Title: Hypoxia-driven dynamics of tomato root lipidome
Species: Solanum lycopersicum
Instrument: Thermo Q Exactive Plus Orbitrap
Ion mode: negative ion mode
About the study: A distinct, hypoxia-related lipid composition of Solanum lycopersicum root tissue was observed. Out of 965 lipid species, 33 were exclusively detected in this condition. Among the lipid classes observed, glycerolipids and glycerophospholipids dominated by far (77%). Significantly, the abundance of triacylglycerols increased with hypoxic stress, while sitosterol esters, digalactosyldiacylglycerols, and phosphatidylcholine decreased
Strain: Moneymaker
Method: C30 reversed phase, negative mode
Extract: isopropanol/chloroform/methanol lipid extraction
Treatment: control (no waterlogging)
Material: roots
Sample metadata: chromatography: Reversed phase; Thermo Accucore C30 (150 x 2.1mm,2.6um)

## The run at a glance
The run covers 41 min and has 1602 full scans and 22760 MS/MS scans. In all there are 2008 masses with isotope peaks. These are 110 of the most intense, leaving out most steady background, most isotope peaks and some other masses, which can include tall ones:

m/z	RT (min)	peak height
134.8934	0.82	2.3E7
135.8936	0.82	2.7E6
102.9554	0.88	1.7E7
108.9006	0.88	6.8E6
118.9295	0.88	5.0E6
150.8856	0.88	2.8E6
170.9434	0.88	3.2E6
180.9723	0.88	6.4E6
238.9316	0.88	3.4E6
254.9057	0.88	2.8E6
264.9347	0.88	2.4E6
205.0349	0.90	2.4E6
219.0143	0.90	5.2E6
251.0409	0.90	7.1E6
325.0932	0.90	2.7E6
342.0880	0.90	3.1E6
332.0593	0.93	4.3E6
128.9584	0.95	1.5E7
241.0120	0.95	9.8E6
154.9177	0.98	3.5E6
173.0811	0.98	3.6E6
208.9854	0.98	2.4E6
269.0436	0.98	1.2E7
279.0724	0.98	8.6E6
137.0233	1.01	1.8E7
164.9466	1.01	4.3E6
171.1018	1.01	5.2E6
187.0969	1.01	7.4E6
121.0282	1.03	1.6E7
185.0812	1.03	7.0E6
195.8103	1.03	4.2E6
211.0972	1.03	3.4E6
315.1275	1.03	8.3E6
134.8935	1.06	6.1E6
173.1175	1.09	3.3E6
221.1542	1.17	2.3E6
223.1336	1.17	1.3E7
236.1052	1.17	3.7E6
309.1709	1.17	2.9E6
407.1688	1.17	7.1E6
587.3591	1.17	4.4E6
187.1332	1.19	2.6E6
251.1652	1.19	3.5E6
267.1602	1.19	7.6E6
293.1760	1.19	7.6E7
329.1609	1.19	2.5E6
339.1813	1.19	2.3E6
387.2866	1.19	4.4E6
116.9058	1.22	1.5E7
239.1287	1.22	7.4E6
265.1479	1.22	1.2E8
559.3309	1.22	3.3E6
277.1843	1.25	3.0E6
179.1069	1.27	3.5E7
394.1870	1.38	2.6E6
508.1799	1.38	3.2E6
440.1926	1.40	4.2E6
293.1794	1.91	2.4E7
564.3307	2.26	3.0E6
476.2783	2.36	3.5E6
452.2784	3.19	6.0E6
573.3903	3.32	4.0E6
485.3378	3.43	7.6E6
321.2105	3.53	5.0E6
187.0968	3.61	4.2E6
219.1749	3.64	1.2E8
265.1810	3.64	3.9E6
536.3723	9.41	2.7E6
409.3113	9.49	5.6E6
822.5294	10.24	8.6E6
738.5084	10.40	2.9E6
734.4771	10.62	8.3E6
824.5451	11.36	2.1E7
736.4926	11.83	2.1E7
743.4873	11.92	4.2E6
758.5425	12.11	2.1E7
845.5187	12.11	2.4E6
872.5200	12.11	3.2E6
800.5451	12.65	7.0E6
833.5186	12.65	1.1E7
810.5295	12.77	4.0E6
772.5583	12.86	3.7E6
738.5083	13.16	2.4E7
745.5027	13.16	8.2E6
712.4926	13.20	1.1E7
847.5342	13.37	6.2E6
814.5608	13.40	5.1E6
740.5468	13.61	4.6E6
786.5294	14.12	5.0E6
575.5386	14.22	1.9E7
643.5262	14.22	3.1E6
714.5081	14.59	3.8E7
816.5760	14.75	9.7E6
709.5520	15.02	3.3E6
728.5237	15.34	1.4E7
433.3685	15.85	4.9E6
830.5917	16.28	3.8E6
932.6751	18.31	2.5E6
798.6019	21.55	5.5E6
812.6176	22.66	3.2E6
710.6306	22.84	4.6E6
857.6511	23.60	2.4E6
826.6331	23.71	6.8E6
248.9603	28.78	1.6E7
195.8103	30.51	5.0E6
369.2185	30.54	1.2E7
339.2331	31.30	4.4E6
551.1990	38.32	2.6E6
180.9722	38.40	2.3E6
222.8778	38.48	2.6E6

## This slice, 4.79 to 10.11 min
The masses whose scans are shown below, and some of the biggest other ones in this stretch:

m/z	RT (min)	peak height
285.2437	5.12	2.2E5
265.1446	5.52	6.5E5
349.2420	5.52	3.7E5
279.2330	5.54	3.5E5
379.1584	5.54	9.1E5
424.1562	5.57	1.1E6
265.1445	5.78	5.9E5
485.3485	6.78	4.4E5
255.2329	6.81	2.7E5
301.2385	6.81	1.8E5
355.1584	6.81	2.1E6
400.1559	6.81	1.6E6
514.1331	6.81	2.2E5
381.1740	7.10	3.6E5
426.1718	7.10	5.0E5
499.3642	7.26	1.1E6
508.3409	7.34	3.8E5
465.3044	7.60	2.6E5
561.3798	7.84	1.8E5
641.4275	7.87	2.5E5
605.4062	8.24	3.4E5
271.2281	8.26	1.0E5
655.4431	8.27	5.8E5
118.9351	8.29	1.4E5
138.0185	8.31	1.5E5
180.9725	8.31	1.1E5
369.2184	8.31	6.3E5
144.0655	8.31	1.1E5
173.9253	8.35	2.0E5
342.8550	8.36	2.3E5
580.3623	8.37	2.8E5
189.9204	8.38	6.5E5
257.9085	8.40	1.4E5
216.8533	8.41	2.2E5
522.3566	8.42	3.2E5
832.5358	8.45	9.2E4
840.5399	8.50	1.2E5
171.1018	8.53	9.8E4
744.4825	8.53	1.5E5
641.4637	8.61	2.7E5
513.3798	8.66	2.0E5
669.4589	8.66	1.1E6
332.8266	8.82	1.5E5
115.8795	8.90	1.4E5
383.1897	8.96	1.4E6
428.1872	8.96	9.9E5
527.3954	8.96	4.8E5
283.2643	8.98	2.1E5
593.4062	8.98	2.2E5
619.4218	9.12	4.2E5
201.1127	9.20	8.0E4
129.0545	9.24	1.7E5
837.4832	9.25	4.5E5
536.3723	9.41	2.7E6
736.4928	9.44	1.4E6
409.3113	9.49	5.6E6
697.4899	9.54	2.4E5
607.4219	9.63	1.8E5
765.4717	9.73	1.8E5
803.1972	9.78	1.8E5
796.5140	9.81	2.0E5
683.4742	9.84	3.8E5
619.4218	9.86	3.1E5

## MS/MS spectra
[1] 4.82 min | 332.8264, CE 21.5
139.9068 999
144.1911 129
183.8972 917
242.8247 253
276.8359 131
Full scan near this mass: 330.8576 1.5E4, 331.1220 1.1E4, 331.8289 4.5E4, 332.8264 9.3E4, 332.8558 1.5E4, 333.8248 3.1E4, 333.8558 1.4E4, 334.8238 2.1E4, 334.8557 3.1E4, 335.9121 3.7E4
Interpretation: Likely inorganic or metal-containing ion. Confidence 0.80.

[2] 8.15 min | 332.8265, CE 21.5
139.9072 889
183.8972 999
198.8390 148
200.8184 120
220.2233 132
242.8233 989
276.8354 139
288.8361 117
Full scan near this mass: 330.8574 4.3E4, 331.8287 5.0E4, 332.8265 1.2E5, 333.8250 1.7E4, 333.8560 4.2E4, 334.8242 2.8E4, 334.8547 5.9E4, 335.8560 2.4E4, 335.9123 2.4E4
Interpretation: Likely inorganic or metal-containing ion. Confidence 0.80.

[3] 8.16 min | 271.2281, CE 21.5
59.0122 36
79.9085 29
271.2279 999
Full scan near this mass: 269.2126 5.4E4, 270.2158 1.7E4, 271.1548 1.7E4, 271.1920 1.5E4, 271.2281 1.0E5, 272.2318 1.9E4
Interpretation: Ion formula probably C16H31O3-. This scan alone may not settle the call.

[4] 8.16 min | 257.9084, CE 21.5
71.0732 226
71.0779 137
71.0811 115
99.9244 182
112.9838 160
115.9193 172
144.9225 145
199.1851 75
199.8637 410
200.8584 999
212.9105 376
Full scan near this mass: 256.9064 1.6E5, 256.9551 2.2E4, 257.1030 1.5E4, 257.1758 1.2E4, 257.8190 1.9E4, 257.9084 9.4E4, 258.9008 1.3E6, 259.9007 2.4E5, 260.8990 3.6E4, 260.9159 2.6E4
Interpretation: Likely inorganic or metal-containing ion. Confidence 0.80.

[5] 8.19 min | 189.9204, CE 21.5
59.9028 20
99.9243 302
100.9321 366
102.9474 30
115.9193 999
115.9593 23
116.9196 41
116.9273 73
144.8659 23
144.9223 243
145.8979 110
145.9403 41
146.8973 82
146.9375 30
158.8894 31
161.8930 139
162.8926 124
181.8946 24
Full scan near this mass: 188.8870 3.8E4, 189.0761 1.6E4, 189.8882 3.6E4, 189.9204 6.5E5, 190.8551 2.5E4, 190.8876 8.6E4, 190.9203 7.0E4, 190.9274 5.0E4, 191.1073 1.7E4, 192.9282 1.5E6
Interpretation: Likely inorganic or metal-containing ion. Confidence 0.80.

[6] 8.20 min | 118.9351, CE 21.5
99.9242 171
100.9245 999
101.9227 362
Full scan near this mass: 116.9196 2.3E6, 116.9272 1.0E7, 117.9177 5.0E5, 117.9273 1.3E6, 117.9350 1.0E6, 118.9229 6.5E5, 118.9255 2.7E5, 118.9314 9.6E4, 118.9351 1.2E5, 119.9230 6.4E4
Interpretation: Likely inorganic or metal-containing ion. This scan alone may not settle the call. Confidence 0.78. The spectrum may be mixed.

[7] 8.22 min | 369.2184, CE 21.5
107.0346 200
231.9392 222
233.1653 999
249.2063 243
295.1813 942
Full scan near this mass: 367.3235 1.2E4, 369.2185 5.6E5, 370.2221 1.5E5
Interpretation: Ion formula probably C22H29N2O3-. This scan alone may not settle the call. Confidence 0.70.
Peak assignments: m/z 295.1813 C19H23N2O- (loss of C3H6O2); m/z 233.1653 C14H21N2O- (loss of C8H8O2)

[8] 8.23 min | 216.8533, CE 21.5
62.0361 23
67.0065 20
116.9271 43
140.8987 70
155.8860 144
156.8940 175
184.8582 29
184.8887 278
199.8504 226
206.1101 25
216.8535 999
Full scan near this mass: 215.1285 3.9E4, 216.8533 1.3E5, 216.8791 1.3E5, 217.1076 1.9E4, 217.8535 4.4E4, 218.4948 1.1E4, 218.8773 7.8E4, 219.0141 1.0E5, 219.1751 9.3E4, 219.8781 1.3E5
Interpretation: Likely inorganic or metal-containing ion. Confidence 0.80. The spectrum may be mixed.

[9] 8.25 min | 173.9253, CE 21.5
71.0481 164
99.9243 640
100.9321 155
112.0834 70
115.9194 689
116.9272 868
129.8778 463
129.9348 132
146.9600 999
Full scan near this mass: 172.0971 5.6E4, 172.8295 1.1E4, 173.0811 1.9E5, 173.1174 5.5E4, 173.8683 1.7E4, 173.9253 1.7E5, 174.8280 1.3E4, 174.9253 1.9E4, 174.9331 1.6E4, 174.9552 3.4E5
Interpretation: Likely inorganic or metal-containing ion. Confidence 0.80.

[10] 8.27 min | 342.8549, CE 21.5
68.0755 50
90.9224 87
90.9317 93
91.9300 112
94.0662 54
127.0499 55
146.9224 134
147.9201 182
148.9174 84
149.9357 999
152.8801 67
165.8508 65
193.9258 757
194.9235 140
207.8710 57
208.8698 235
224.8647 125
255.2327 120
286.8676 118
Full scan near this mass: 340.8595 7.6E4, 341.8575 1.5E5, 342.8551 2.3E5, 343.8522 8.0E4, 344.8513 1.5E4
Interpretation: Likely inorganic or metal-containing ion. Confidence 0.80.

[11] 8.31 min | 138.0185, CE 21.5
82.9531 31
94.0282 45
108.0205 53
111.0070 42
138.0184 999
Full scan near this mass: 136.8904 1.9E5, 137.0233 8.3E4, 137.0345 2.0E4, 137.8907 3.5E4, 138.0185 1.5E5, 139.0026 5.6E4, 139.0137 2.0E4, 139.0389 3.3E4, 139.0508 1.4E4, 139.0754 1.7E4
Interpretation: Likely inorganic or metal-containing ion. This scan alone may not settle the call. Confidence 0.78.

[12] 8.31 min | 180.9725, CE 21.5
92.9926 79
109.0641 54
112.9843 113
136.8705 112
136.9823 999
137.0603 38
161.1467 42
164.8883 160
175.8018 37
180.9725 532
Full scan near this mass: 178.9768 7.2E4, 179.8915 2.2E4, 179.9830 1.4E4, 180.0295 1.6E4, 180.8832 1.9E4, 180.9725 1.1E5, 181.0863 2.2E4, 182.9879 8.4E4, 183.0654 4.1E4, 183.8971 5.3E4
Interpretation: Likely inorganic or metal-containing ion. Confidence 0.80.

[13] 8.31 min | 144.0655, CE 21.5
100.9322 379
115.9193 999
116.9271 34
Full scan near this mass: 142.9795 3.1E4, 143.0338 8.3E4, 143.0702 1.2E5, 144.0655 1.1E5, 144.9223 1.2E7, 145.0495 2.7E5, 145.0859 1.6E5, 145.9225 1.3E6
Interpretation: Likely inorganic or metal-containing ion. Confidence 0.80.

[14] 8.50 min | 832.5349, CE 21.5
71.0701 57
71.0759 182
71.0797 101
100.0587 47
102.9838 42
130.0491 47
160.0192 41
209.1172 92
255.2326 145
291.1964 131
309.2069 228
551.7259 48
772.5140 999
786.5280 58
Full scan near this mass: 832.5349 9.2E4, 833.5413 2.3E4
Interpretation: Ion formula C43H79NO12P-; adduct and structure open. Confidence 0.99.
Peak assignments: m/z 786.5280 C42H77NO10P- (loss of CH2O2); m/z 772.5140 C41H75NO10P- (loss of C2H4O2); m/z 309.2069 C18H29O4-; m/z 291.1964 C18H27O3-; m/z 255.2326 C16H31O2-

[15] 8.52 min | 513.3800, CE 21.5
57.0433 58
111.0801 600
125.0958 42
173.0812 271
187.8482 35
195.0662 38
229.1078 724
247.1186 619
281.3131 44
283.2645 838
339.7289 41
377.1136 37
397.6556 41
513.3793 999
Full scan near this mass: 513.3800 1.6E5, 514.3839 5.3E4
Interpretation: Ion formula C29H53O7-; adduct and structure open. Confidence 0.97.
Peak assignments: m/z 513.3793 C29H53O7- precursor; m/z 283.2645 C18H35O2-; m/z 247.1186 C11H19O6-; m/z 229.1078 C11H17O5-; m/z 195.0662 C10H11O4-; m/z 173.0812 C8H13O4-

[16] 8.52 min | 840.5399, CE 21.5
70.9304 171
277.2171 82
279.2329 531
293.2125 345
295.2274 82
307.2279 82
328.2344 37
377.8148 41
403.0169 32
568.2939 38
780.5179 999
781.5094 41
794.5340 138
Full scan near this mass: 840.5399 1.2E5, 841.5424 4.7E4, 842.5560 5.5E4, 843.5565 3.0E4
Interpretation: Ion formula C45H79NO11P-; adduct and structure open. Confidence 0.99.
Peak assignments: m/z 794.5340 C44H77NO9P- (loss of CH2O2); m/z 780.5179 C43H75NO9P- (loss of C2H4O2); m/z 307.2279 C19H31O3-; m/z 295.2274 C18H31O3-; m/z 293.2125 C18H29O3-; m/z 279.2329 C18H31O2-; m/z 277.2171 C18H29O2-

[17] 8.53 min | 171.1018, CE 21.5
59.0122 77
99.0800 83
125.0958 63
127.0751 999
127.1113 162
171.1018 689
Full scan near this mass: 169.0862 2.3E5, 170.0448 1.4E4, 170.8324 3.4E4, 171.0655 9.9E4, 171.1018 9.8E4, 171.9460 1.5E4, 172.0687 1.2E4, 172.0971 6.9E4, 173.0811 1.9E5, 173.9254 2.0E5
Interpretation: Ion formula probably C9H15O3-. The spectrum may be mixed.

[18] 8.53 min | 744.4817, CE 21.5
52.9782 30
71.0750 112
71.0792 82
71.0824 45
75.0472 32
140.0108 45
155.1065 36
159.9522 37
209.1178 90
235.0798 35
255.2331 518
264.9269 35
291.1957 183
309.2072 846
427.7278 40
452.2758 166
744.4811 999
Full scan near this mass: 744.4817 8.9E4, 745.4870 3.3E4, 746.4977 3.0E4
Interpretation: Ion C39H71NO10P-, likely [M-H]- of C39H72NO10P; structure open. Confidence 0.96. Class: Glycerophospholipids.
Peak assignments: m/z 744.4811 C39H71NO10P- precursor; m/z 309.2072 C18H29O4-; m/z 291.1957 C18H27O3-; m/z 255.2331 C16H31O2-; m/z 209.1178 C12H17O3-; m/z 140.0108 C2H7NO4P-

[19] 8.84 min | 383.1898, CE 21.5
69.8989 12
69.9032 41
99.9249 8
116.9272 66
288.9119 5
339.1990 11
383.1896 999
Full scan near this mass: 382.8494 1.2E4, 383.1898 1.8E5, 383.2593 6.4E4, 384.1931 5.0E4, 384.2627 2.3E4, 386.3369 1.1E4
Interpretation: Likely iron adduct ion: FeC16H38NO3Cl-. Confidence 0.51.

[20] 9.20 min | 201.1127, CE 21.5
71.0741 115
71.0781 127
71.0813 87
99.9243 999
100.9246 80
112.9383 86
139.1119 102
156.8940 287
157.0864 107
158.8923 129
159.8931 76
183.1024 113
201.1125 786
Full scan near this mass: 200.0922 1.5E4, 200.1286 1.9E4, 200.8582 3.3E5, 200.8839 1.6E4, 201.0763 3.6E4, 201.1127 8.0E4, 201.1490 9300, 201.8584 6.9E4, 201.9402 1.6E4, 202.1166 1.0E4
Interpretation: Likely inorganic or metal-containing ion. This scan alone may not settle the call. Confidence 0.78. The spectrum may be mixed.

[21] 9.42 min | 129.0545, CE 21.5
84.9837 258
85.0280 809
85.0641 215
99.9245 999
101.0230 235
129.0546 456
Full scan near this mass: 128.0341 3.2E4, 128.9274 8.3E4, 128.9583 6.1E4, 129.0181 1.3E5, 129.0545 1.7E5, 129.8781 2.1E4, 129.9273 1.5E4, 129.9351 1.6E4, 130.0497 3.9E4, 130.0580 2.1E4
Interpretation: No confident match or formula. The spectrum may be mixed.

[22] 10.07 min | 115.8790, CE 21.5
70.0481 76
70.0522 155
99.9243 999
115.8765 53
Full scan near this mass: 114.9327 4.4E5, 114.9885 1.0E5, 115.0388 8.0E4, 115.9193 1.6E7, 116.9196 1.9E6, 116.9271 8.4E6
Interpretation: Likely inorganic or metal-containing ion. This scan alone may not settle the call. Confidence 0.78. The spectrum may be mixed.

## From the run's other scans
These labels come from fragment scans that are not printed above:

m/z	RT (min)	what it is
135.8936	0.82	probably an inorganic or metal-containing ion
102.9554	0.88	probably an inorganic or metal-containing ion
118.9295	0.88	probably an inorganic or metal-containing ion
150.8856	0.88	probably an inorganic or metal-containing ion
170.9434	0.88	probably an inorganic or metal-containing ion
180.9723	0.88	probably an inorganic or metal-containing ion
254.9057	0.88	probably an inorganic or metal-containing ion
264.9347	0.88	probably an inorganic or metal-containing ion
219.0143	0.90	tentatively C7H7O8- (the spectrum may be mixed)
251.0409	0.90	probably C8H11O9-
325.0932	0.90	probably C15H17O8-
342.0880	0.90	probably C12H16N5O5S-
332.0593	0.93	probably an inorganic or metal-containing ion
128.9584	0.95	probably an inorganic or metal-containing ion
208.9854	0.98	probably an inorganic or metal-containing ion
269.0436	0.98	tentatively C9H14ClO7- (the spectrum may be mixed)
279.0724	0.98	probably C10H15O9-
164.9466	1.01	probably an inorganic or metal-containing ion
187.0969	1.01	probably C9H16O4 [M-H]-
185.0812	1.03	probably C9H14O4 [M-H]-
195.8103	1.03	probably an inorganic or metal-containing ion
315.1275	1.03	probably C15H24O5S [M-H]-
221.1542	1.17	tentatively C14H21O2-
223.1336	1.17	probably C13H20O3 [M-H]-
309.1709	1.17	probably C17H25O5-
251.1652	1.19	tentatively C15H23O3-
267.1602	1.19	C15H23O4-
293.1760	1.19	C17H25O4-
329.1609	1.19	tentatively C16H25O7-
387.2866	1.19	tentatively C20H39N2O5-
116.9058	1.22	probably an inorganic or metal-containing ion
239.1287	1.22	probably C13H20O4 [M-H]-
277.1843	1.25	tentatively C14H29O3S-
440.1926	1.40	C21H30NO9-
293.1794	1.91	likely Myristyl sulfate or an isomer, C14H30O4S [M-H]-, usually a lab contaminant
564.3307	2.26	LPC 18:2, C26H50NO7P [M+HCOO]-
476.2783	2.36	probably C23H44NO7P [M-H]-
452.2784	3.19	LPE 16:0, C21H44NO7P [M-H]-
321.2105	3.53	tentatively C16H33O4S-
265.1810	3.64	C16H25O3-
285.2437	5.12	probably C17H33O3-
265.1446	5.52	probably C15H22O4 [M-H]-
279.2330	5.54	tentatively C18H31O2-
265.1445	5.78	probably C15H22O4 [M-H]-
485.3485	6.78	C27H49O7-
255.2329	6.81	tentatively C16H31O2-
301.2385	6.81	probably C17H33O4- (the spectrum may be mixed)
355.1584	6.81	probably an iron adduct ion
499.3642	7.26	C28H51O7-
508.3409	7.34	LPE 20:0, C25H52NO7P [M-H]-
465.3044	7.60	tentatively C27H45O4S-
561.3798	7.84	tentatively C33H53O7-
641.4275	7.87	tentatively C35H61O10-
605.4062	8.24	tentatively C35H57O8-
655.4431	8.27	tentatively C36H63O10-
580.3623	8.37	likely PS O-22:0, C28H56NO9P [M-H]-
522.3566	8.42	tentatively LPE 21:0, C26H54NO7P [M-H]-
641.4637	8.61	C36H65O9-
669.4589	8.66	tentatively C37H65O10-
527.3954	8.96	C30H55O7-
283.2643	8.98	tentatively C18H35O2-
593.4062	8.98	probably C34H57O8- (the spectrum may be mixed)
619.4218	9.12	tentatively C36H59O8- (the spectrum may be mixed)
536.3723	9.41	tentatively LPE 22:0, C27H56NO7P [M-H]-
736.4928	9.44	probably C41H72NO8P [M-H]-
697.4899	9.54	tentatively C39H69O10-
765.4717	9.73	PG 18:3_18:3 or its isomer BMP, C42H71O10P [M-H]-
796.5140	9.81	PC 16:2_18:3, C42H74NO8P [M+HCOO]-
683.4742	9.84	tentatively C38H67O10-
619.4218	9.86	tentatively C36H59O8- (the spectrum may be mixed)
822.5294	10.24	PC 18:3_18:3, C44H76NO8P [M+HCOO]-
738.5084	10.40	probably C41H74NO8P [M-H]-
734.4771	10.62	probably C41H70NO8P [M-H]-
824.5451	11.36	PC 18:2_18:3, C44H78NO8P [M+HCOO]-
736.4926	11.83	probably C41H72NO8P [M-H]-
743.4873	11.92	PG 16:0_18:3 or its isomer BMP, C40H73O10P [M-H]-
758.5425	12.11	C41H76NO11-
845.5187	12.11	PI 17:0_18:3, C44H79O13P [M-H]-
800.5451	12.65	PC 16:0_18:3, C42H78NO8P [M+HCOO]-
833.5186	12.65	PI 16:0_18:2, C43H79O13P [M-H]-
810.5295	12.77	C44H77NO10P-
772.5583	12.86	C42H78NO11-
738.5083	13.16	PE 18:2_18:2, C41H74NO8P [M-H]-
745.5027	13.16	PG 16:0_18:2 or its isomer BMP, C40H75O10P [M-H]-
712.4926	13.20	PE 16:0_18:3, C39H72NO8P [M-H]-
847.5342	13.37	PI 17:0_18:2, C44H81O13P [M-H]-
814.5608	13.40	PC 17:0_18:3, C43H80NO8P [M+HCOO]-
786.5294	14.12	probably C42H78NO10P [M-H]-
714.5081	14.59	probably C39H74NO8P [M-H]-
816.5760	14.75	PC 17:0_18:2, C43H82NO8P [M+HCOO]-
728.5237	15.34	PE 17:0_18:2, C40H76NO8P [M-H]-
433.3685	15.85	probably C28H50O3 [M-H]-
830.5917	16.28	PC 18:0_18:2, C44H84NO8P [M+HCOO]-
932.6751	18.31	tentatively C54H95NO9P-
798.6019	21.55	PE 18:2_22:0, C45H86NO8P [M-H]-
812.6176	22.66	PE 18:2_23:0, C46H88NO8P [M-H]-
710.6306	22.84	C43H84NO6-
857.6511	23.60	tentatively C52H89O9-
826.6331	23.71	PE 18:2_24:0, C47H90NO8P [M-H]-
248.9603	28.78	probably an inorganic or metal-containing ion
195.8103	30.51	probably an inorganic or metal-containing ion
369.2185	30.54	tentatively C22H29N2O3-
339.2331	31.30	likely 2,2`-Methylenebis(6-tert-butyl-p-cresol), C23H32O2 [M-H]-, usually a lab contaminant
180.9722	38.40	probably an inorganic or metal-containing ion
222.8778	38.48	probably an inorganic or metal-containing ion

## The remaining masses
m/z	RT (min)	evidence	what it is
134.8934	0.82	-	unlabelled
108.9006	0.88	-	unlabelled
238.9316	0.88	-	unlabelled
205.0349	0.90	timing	probably [M-H]- of the molecule that gives 251.0409 (C7H10O7)
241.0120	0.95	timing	probably [M+Cl]- of the molecule that gives 251.0409 (C7H10O7)
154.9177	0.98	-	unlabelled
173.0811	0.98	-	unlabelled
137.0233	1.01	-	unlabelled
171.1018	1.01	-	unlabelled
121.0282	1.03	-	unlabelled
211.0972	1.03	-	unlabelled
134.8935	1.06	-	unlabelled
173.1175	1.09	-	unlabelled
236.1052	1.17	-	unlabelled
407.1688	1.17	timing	probably [M+CF3COO]- of the molecule that gives 293.1760 (C17H26O4)
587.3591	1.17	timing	probably [2M-H]- of the molecule that gives 293.1760 (C17H26O4)
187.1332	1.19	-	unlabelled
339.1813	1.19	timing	probably [M+HCOO]- of the molecule that gives 293.1760 (C17H26O4)
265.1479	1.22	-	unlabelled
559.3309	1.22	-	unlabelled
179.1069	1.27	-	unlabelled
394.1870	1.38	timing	probably [M-H]- of the molecule that gives 440.1926 (C20H29NO7)
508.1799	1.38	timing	probably [M+HCOO+HCOONa]- of the molecule that gives 440.1926 (C20H29NO7)
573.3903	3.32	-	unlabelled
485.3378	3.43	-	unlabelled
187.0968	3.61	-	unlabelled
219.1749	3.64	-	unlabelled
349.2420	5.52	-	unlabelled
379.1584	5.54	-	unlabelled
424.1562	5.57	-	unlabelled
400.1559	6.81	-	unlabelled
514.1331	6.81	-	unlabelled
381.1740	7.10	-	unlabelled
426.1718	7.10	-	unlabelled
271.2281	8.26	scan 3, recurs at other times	tentatively C16H31O3- (perhaps background, or a peak's tail)
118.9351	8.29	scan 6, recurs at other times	probably an inorganic or metal-containing ion (perhaps background, or a peak's tail)
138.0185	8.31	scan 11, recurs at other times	probably an inorganic or metal-containing ion (perhaps background, or a peak's tail)
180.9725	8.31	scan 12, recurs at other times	probably an inorganic or metal-containing ion (perhaps background, or a peak's tail)
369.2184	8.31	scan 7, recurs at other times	tentatively C22H29N2O3- (perhaps background, or a peak's tail)
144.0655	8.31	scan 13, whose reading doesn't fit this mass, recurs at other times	unlabelled (perhaps background, or a peak's tail)
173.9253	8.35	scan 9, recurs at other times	probably an inorganic or metal-containing ion (perhaps background, or a peak's tail)
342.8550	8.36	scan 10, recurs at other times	probably an inorganic or metal-containing ion (perhaps background, or a peak's tail)
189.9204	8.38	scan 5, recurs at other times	probably an inorganic or metal-containing ion (perhaps background, or a peak's tail)
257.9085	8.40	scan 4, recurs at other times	probably an inorganic or metal-containing ion (perhaps background, or a peak's tail)
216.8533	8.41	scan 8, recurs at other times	probably an inorganic or metal-containing ion (perhaps background, or a peak's tail)
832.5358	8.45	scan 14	C43H79NO12P-
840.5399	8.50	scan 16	C45H79NO11P-
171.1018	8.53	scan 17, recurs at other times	tentatively C9H15O3- (the spectrum may be mixed) (perhaps background, or a peak's tail)
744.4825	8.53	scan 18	probably C39H72NO10P [M-H]-
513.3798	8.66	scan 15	C29H53O7-
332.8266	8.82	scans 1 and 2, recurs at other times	probably an inorganic or metal-containing ion (perhaps background, or a peak's tail)
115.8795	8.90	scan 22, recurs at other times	probably an inorganic or metal-containing ion (perhaps background, or a peak's tail)
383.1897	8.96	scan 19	probably an iron adduct ion
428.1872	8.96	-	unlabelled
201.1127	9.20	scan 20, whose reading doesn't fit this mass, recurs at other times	unlabelled (perhaps background, or a peak's tail)
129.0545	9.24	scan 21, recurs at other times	unlabelled (perhaps background, or a peak's tail)
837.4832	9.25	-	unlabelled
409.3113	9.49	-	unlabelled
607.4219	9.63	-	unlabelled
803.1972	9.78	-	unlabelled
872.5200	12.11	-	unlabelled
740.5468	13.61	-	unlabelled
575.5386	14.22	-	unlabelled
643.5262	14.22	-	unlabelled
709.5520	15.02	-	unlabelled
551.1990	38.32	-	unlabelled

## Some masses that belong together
- At 0.90 min, 3 masses probably come from one molecule, C7H10O7: 251.0409 [M+HCOO]-, 205.0349 [M-H]- and 241.0120 [M+Cl]-.
- At 1.19 min, 4 masses probably come from one molecule, C17H26O4: 293.1760 [M-H]-, 339.1813 [M+HCOO]-, 407.1688 [M+CF3COO]- and 587.3591 [2M-H]-.
- At 1.40 min, 3 masses probably come from one molecule, C20H29NO7: 440.1926 [M+HCOO]-, 394.1870 [M-H]- and 508.1799 [M+HCOO+HCOONa]-.